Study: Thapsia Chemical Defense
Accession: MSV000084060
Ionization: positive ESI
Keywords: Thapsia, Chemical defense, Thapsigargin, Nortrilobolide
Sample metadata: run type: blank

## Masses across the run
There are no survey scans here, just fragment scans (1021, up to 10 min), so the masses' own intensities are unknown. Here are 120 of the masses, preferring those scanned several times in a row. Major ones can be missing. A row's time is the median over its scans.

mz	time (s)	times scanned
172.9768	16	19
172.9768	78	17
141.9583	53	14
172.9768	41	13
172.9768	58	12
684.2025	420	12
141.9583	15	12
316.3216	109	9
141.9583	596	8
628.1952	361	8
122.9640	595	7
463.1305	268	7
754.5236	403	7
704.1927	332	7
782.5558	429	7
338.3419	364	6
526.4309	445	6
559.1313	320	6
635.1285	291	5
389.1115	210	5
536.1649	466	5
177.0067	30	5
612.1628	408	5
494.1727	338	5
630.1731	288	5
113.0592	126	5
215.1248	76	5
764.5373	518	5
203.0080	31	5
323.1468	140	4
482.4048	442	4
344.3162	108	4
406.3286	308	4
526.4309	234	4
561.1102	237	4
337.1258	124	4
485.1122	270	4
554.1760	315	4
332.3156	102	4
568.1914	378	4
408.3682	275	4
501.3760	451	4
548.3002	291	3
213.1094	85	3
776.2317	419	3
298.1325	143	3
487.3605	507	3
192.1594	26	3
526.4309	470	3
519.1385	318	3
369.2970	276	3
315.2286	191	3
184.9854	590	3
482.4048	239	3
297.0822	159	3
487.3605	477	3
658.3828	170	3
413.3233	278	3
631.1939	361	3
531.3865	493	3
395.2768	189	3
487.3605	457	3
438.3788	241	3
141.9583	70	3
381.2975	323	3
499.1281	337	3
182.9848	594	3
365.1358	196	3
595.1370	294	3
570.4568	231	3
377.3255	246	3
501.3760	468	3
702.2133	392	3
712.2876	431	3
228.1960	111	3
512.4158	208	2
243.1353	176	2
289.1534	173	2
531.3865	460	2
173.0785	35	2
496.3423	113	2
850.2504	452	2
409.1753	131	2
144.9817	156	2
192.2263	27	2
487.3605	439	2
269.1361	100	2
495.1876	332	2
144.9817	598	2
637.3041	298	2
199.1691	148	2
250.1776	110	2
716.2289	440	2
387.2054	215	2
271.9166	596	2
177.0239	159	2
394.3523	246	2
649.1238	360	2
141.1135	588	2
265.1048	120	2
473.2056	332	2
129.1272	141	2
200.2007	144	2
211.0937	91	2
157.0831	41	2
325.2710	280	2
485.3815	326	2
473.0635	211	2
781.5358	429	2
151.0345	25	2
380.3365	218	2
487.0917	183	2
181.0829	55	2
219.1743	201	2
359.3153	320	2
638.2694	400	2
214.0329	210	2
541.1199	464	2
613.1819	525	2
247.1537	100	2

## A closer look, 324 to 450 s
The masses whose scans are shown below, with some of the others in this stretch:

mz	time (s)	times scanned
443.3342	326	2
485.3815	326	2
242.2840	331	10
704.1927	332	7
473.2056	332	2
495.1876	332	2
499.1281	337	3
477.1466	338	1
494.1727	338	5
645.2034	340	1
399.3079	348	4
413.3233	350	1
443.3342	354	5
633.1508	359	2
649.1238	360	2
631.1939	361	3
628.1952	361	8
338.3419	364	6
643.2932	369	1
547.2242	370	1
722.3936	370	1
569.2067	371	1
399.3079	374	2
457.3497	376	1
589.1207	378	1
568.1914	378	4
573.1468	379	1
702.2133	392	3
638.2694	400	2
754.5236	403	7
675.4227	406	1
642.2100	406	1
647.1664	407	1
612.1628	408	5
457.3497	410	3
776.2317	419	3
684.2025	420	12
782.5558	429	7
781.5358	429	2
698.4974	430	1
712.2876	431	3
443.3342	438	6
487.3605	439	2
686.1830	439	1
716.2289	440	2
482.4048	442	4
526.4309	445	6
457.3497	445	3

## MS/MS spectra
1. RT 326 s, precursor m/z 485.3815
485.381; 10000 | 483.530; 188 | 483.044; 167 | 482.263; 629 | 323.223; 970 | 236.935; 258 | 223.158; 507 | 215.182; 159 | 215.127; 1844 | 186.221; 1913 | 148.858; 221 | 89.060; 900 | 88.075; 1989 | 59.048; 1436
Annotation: Fragments with one fitting formula: 89.060 C4H9O2+, 88.075 C4H10NO+, 59.048 C3H7O+. Commonly read as 89.060 (polyethylene glycol unit), though other structures fit. Formula: undetermined. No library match.

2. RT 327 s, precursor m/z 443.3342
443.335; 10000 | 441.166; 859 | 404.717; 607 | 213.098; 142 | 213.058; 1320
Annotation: Ion formula probably C23H48NaO6+. A better scan would help confirm this.

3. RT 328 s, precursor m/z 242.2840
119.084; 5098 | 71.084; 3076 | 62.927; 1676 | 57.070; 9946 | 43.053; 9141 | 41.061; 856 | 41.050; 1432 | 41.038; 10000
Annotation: The ion is C16H36N+. Estimated probability 0.98. Likely class: Organonitrogen compounds. A better scan would help confirm this.
Peak formulas, by exact mass: 41.038: C3H5+; 57.070: C4H9+; 71.084: C5H11+

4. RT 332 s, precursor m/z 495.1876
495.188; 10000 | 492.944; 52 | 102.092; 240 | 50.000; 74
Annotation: Ion formula probably C21H38KNaO7P+. This ion alone may not settle the call.

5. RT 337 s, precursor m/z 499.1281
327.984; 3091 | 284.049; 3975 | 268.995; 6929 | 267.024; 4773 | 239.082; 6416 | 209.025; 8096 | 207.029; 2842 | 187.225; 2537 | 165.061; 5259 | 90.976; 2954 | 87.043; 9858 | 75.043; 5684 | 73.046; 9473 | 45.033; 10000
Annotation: Fragments with one fitting formula: 87.043 C4H7O2+, 75.043 C3H7O2+, 45.033 C2H5O+. Formula: undetermined. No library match.

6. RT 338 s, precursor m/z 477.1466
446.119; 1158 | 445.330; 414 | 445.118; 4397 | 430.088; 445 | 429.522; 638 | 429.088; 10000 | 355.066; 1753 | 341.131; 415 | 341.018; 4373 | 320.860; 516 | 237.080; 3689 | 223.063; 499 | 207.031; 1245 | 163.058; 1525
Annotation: Reads as siloxane background ion. Estimated probability 0.95.

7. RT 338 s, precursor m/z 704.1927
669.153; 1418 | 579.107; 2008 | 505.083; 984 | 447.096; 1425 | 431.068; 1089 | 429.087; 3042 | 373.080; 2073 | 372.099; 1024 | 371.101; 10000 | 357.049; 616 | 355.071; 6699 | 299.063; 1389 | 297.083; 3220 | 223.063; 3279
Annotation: Reads as siloxane background ion. Estimated probability 0.95.

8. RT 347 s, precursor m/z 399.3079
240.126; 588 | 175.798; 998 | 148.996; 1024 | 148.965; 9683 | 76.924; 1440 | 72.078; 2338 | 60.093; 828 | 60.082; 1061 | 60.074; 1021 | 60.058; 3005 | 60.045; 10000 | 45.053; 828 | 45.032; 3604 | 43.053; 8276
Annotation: Ion formula probably C21H44NaO5+. A better scan would help confirm this. Much of the strong signal is not assigned to this ion.

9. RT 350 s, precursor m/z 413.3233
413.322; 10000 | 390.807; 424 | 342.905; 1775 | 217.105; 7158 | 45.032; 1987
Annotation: Ion formula probably C22H46NaO5+. Estimated probability 0.62.
Ranked candidates for C22H46O5 [M+Na]+: 2-[2-[2-(2-tetradecoxyethoxy)ethoxy]ethoxy]ethanol, CCCCCCCCCCCCCCOCCOCCOCCOCCO (0.40); none of these (0.60)

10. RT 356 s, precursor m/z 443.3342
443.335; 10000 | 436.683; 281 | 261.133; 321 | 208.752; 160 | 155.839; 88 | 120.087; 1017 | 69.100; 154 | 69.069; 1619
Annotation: Ion formula probably C23H48NaO6+. A better scan would help confirm this.

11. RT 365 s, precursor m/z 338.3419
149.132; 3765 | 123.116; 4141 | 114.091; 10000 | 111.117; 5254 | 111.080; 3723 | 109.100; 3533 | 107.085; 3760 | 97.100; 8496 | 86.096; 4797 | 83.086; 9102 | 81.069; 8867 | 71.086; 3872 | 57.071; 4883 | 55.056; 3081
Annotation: Tentatively the lipid FA 22:1 amide (C22H43NO, [M+H]+). Estimated probability 0.57.
Peak formulas, by exact mass: 57.071: C4H9+; 71.086: C5H11+; 81.069: C6H9+; 83.086: C6H11+; 86.096: C5H12N+; 97.100: C7H13+; 107.085: C8H11+; 109.100: C8H13+; 111.080: C7H11O+; 111.117: C8H15+; 114.091: C6H12NO+; 123.116: C9H15+; 149.132: C11H17+

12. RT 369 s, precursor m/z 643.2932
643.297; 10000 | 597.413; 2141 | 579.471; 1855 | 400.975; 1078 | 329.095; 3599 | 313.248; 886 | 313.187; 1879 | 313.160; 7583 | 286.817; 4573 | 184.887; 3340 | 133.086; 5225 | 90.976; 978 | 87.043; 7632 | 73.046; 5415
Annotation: Fragments with one fitting formula: 133.086 C6H13O3+, 87.043 C4H7O2+. Commonly read as 133.086 (polyethylene glycol unit), though other structures fit. Formula: undetermined. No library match.

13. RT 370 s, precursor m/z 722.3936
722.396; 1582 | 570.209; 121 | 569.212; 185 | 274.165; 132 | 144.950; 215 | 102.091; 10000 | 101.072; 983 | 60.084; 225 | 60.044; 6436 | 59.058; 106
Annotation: Fragments with one fitting formula: 60.044 C2H6NO+. Candidate ion formulas, none certain: C34H60NO15+ 0.21. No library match.

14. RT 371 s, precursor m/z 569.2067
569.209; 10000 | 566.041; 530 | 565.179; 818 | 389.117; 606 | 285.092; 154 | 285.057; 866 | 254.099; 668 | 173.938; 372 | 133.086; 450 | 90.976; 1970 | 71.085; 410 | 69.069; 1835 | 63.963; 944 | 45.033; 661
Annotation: Fragments with one fitting formula: 133.086 C6H13O3+, 71.085 C5H11+, 69.069 C5H9+, 45.033 C2H5O+. Commonly read as 133.086 (polyethylene glycol unit), though other structures fit. Formula: undetermined. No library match.

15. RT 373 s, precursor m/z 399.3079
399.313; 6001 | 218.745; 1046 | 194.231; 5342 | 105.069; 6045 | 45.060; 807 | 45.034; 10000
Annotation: Fragments with one fitting formula: 105.069 C8H9+, 45.034 C2H5O+. Formula: undetermined. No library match.

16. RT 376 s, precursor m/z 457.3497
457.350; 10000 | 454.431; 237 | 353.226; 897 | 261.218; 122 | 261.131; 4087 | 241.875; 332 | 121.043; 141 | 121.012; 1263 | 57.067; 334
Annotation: Ion formula probably C24H50NaO6+. Estimated probability 0.51.
Peak formulas, by exact mass: 121.012: C3H5O5+; 261.131: C10H22NaO6+; 457.350: C24H50NaO6+ (precursor)
Ranked candidates for C24H50O6 [M+Na]+: CCCCCCCCCCCCCCOCCOCCOCCOCCOCCO (0.46); none of these (0.54)

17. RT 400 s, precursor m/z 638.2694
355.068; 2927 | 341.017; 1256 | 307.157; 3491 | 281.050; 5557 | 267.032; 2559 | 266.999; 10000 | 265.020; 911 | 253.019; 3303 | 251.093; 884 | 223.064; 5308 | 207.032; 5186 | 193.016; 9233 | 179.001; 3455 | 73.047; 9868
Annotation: Formula: undetermined. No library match.

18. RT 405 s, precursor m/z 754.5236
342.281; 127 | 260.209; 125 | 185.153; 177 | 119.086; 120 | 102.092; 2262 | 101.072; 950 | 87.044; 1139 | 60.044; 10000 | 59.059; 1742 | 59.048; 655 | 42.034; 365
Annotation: Fragments with one fitting formula: 102.092 C5H12NO+, 101.072 C4H9N2O+, 87.044 C4H7O2+, 60.044 C2H6NO+, 59.059 C2H7N2+, 59.048 C3H7O+. Formula: undetermined. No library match.

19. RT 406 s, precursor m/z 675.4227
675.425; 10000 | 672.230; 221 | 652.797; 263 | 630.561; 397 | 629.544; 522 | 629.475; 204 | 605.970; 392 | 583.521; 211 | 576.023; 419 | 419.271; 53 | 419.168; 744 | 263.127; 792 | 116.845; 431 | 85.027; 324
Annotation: Ion formula probably C40H60NaO7+. This ion alone may not settle the call.

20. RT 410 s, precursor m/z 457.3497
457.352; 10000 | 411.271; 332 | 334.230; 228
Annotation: Ion formula probably C24H50NaO6+. A better scan would help confirm this.

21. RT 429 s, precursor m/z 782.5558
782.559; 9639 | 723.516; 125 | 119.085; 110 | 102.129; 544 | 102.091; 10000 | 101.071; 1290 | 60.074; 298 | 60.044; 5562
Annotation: Fragments with one fitting formula: 101.071 C4H9N2O+, 60.044 C2H6NO+. Formula: undetermined. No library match.

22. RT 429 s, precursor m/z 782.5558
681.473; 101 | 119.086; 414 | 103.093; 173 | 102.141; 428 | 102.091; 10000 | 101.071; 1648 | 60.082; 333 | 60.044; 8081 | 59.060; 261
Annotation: Fragments with one fitting formula: 101.071 C4H9N2O+, 60.044 C2H6NO+. Formula: undetermined. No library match.

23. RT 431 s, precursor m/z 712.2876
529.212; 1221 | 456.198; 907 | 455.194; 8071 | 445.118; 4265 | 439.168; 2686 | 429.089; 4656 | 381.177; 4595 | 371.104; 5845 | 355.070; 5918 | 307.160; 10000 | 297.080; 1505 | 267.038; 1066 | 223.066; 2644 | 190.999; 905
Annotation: Reads as siloxane background ion. A better scan would help confirm this. Estimated probability 0.93.

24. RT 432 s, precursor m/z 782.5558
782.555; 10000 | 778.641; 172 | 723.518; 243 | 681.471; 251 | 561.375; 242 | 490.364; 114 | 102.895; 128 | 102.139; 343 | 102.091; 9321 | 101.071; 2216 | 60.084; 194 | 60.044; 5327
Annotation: Fragments with one fitting formula: 101.071 C4H9N2O+, 60.044 C2H6NO+. Formula: undetermined. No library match.

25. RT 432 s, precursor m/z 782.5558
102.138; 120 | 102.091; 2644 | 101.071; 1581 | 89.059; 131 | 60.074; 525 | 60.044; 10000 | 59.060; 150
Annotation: Fragments with one fitting formula: 101.071 C4H9N2O+, 60.044 C2H6NO+. Formula: undetermined. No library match.

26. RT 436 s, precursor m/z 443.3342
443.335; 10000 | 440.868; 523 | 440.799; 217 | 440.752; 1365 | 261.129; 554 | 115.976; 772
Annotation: Ion formula probably C23H48NaO6+. A better scan would help confirm this.

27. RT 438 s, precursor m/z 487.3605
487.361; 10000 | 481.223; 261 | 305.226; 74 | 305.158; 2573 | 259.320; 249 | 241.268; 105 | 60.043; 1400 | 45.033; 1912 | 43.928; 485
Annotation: C25H52NaO7+; most likely C25H52O7 as [M+Na]+. No structure assigned. A better scan would help confirm this. Estimated probability 0.76.
Peak formulas, by exact mass: 45.033: C2H5O+; 305.158: C12H26NaO7+; 487.361: C25H52NaO7+ (precursor)
Ranked candidates for C25H52O7 [M+Na]+: CCCCCCCCCCCCCOCCOCCOCCOCCOCCOCCO (0.35); CC(C)CCCCCCCCCCOCCOCCOCCOCCOCCOCCO (0.05); none of these (0.60)

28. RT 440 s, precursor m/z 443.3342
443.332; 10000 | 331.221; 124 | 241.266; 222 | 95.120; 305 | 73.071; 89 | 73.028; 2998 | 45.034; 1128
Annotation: Ion formula probably C23H48NaO6+. A better scan would help confirm this. Estimated probability 0.86.
Peak formulas, by exact mass: 45.034: C2H5O+; 73.028: C3H5O2+; 443.332: C23H48NaO6+ (precursor)
Ranked candidates for C23H48O6 [M+Na]+: 2-[2-[2-[2-(2-tridecoxyethoxy)ethoxy]ethoxy]ethoxy]ethanol, CCCCCCCCCCCCCOCCOCCOCCOCCOCCO (0.22); CC(C)CCCCCCCCCCOCCOCCOCCOCCOCCO (0.04); CCCCCCCCCC(CCC)OCCOCCOCCOCCOCCO (0.04); none of these (0.70)

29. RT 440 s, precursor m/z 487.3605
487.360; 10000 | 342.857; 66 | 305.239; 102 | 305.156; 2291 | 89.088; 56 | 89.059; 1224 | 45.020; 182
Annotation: Ion formula probably C25H52NaO7+. Estimated probability 0.51.
Peak formulas, by exact mass: 305.156: C12H26NaO7+; 487.360: C25H52NaO7+ (precursor)
Ranked candidates for C25H52O7 [M+Na]+: CCCCCCCCCCCCCOCCOCCOCCOCCOCCOCCO (0.46); none of these (0.54)

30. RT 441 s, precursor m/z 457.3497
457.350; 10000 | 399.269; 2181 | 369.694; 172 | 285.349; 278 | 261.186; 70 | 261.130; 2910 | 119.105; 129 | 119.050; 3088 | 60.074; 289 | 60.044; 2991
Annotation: Ion formula probably C24H50NaO6+. A better scan would help confirm this. Estimated probability 0.78.
Peak formulas, by exact mass: 119.050: C8H7O+; 261.130: C10H22NaO6+; 399.269: C20H40NaO6+ loss of C4H10; 457.350: C24H50NaO6+ (precursor)
Ranked candidates for C24H50O6 [M+Na]+: CCCCCCCCCCCCCCOCCOCCOCCOCCOCCO (0.25); none of these (0.75)

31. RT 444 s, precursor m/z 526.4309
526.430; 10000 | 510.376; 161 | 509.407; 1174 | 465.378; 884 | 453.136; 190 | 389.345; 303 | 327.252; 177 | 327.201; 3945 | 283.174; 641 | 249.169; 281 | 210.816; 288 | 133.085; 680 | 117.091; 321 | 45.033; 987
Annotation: C27H60NO8+; most likely C27H56O8 as [M+NH4]+. No structure assigned. Estimated probability 0.90. Likely class: Organooxygen compounds. A better scan would help confirm this.
Peak formulas, by exact mass: 45.033: C2H5O+; 117.091: C6H13O2+; 249.169: C12H25O5+; 283.174: C12H27O7+; 327.201: C14H31O8+; 465.378: C25H53O7+ loss of C2H7NO; 509.407: C27H57O8+ loss of NH3; 526.430: C27H60NO8+ (precursor)

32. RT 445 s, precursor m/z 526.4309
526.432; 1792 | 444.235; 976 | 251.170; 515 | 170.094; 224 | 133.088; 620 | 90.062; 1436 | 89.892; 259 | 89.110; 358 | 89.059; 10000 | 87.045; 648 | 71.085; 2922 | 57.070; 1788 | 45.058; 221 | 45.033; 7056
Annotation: C27H60NO8+; most likely C27H56O8 as [M+NH4]+. No structure assigned. Estimated probability 0.76. Likely class: Organooxygen compounds.
Peak formulas, by exact mass: 45.033: C2H5O+; 57.070: C4H9+; 71.085: C5H11+; 87.045: C4H7O2+; 526.432: C27H60NO8+ (precursor)
Ranked candidates for C27H56O8 [M+NH4]+: CCCCCCCCCCCCCOCCOCCOCCOCCOCCOCCOCCO (0.14); CC(C)CCCCCCCCCCOCCOCCOCCOCCOCCOCCOCCO (0.04); none of these (0.82)

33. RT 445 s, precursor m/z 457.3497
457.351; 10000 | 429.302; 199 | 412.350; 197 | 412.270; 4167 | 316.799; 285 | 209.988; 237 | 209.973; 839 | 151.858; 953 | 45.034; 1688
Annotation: Ion formula probably C24H50NaO6+. A better scan would help confirm this.

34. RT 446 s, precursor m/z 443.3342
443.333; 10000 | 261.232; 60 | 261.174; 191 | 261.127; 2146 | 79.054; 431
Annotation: Ion formula probably C23H48NaO6+. A better scan would help confirm this.

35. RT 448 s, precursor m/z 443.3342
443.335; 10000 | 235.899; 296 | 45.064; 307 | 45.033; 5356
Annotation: Ion formula probably C23H48NaO6+. A better scan would help confirm this. Estimated probability 0.70.
Peak formulas, by exact mass: 45.033: C2H5O+; 443.335: C23H48NaO6+ (precursor)
Ranked candidates for C23H48O6 [M+Na]+: 2-[2-[2-[2-(2-tridecoxyethoxy)ethoxy]ethoxy]ethoxy]ethanol, CCCCCCCCCCCCCOCCOCCOCCOCCOCCO (0.17); none of these (0.83)

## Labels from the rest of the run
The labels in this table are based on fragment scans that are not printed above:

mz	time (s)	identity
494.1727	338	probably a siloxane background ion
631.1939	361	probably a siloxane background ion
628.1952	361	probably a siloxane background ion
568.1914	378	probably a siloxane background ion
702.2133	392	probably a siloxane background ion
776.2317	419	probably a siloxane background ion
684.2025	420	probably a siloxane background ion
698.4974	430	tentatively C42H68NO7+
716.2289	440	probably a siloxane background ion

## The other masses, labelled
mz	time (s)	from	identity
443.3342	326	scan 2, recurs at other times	tentatively C23H48NaO6+ (perhaps background, or a peak's tail)
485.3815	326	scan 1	unknown
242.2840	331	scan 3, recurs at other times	probably C16H36N+ (perhaps background, or a peak's tail)
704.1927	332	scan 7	probably a siloxane background ion
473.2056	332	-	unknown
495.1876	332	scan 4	tentatively C21H38KNaO7P+
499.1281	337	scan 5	unknown
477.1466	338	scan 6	probably a siloxane background ion
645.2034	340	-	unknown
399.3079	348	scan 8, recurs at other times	tentatively C21H44NaO5+ (the spectrum may be mixed) (perhaps background, or a peak's tail)
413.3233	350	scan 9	tentatively C22H46NaO5+
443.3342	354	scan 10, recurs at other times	tentatively C23H48NaO6+ (perhaps background, or a peak's tail)
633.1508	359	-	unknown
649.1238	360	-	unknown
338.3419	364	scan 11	tentatively FA 22:1 amide, C22H43NO [M+H]+, usually a lab contaminant
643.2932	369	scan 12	unknown
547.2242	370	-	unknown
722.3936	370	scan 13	unknown
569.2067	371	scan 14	unknown
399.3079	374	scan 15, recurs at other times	unknown (perhaps background, or a peak's tail)
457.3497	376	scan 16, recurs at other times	tentatively C24H50NaO6+ (perhaps background, or a peak's tail)
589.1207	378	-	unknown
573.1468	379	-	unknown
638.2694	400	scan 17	unknown
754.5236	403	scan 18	unknown
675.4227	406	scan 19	tentatively C40H60NaO7+
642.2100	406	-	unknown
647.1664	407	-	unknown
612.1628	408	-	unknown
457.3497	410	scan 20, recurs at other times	tentatively C24H50NaO6+ (perhaps background, or a peak's tail)
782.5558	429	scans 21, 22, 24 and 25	unknown
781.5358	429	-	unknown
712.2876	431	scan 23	probably a siloxane background ion
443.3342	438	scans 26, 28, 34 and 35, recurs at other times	tentatively C23H48NaO6+ (perhaps background, or a peak's tail)
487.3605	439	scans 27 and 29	probably C25H52O7 [M+Na]+
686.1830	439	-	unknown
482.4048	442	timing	probably [M+NH4]+ of the molecule that gives 487.3605 (C25H52O7)
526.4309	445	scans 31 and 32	probably C27H56O8 [M+NH4]+
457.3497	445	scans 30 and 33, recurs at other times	tentatively C24H50NaO6+ (perhaps background, or a peak's tail)

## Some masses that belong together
- At 439 s, 2 masses probably come from one molecule, C25H52O7: 487.3605 [M+Na]+ and 482.4048 [M+NH4]+.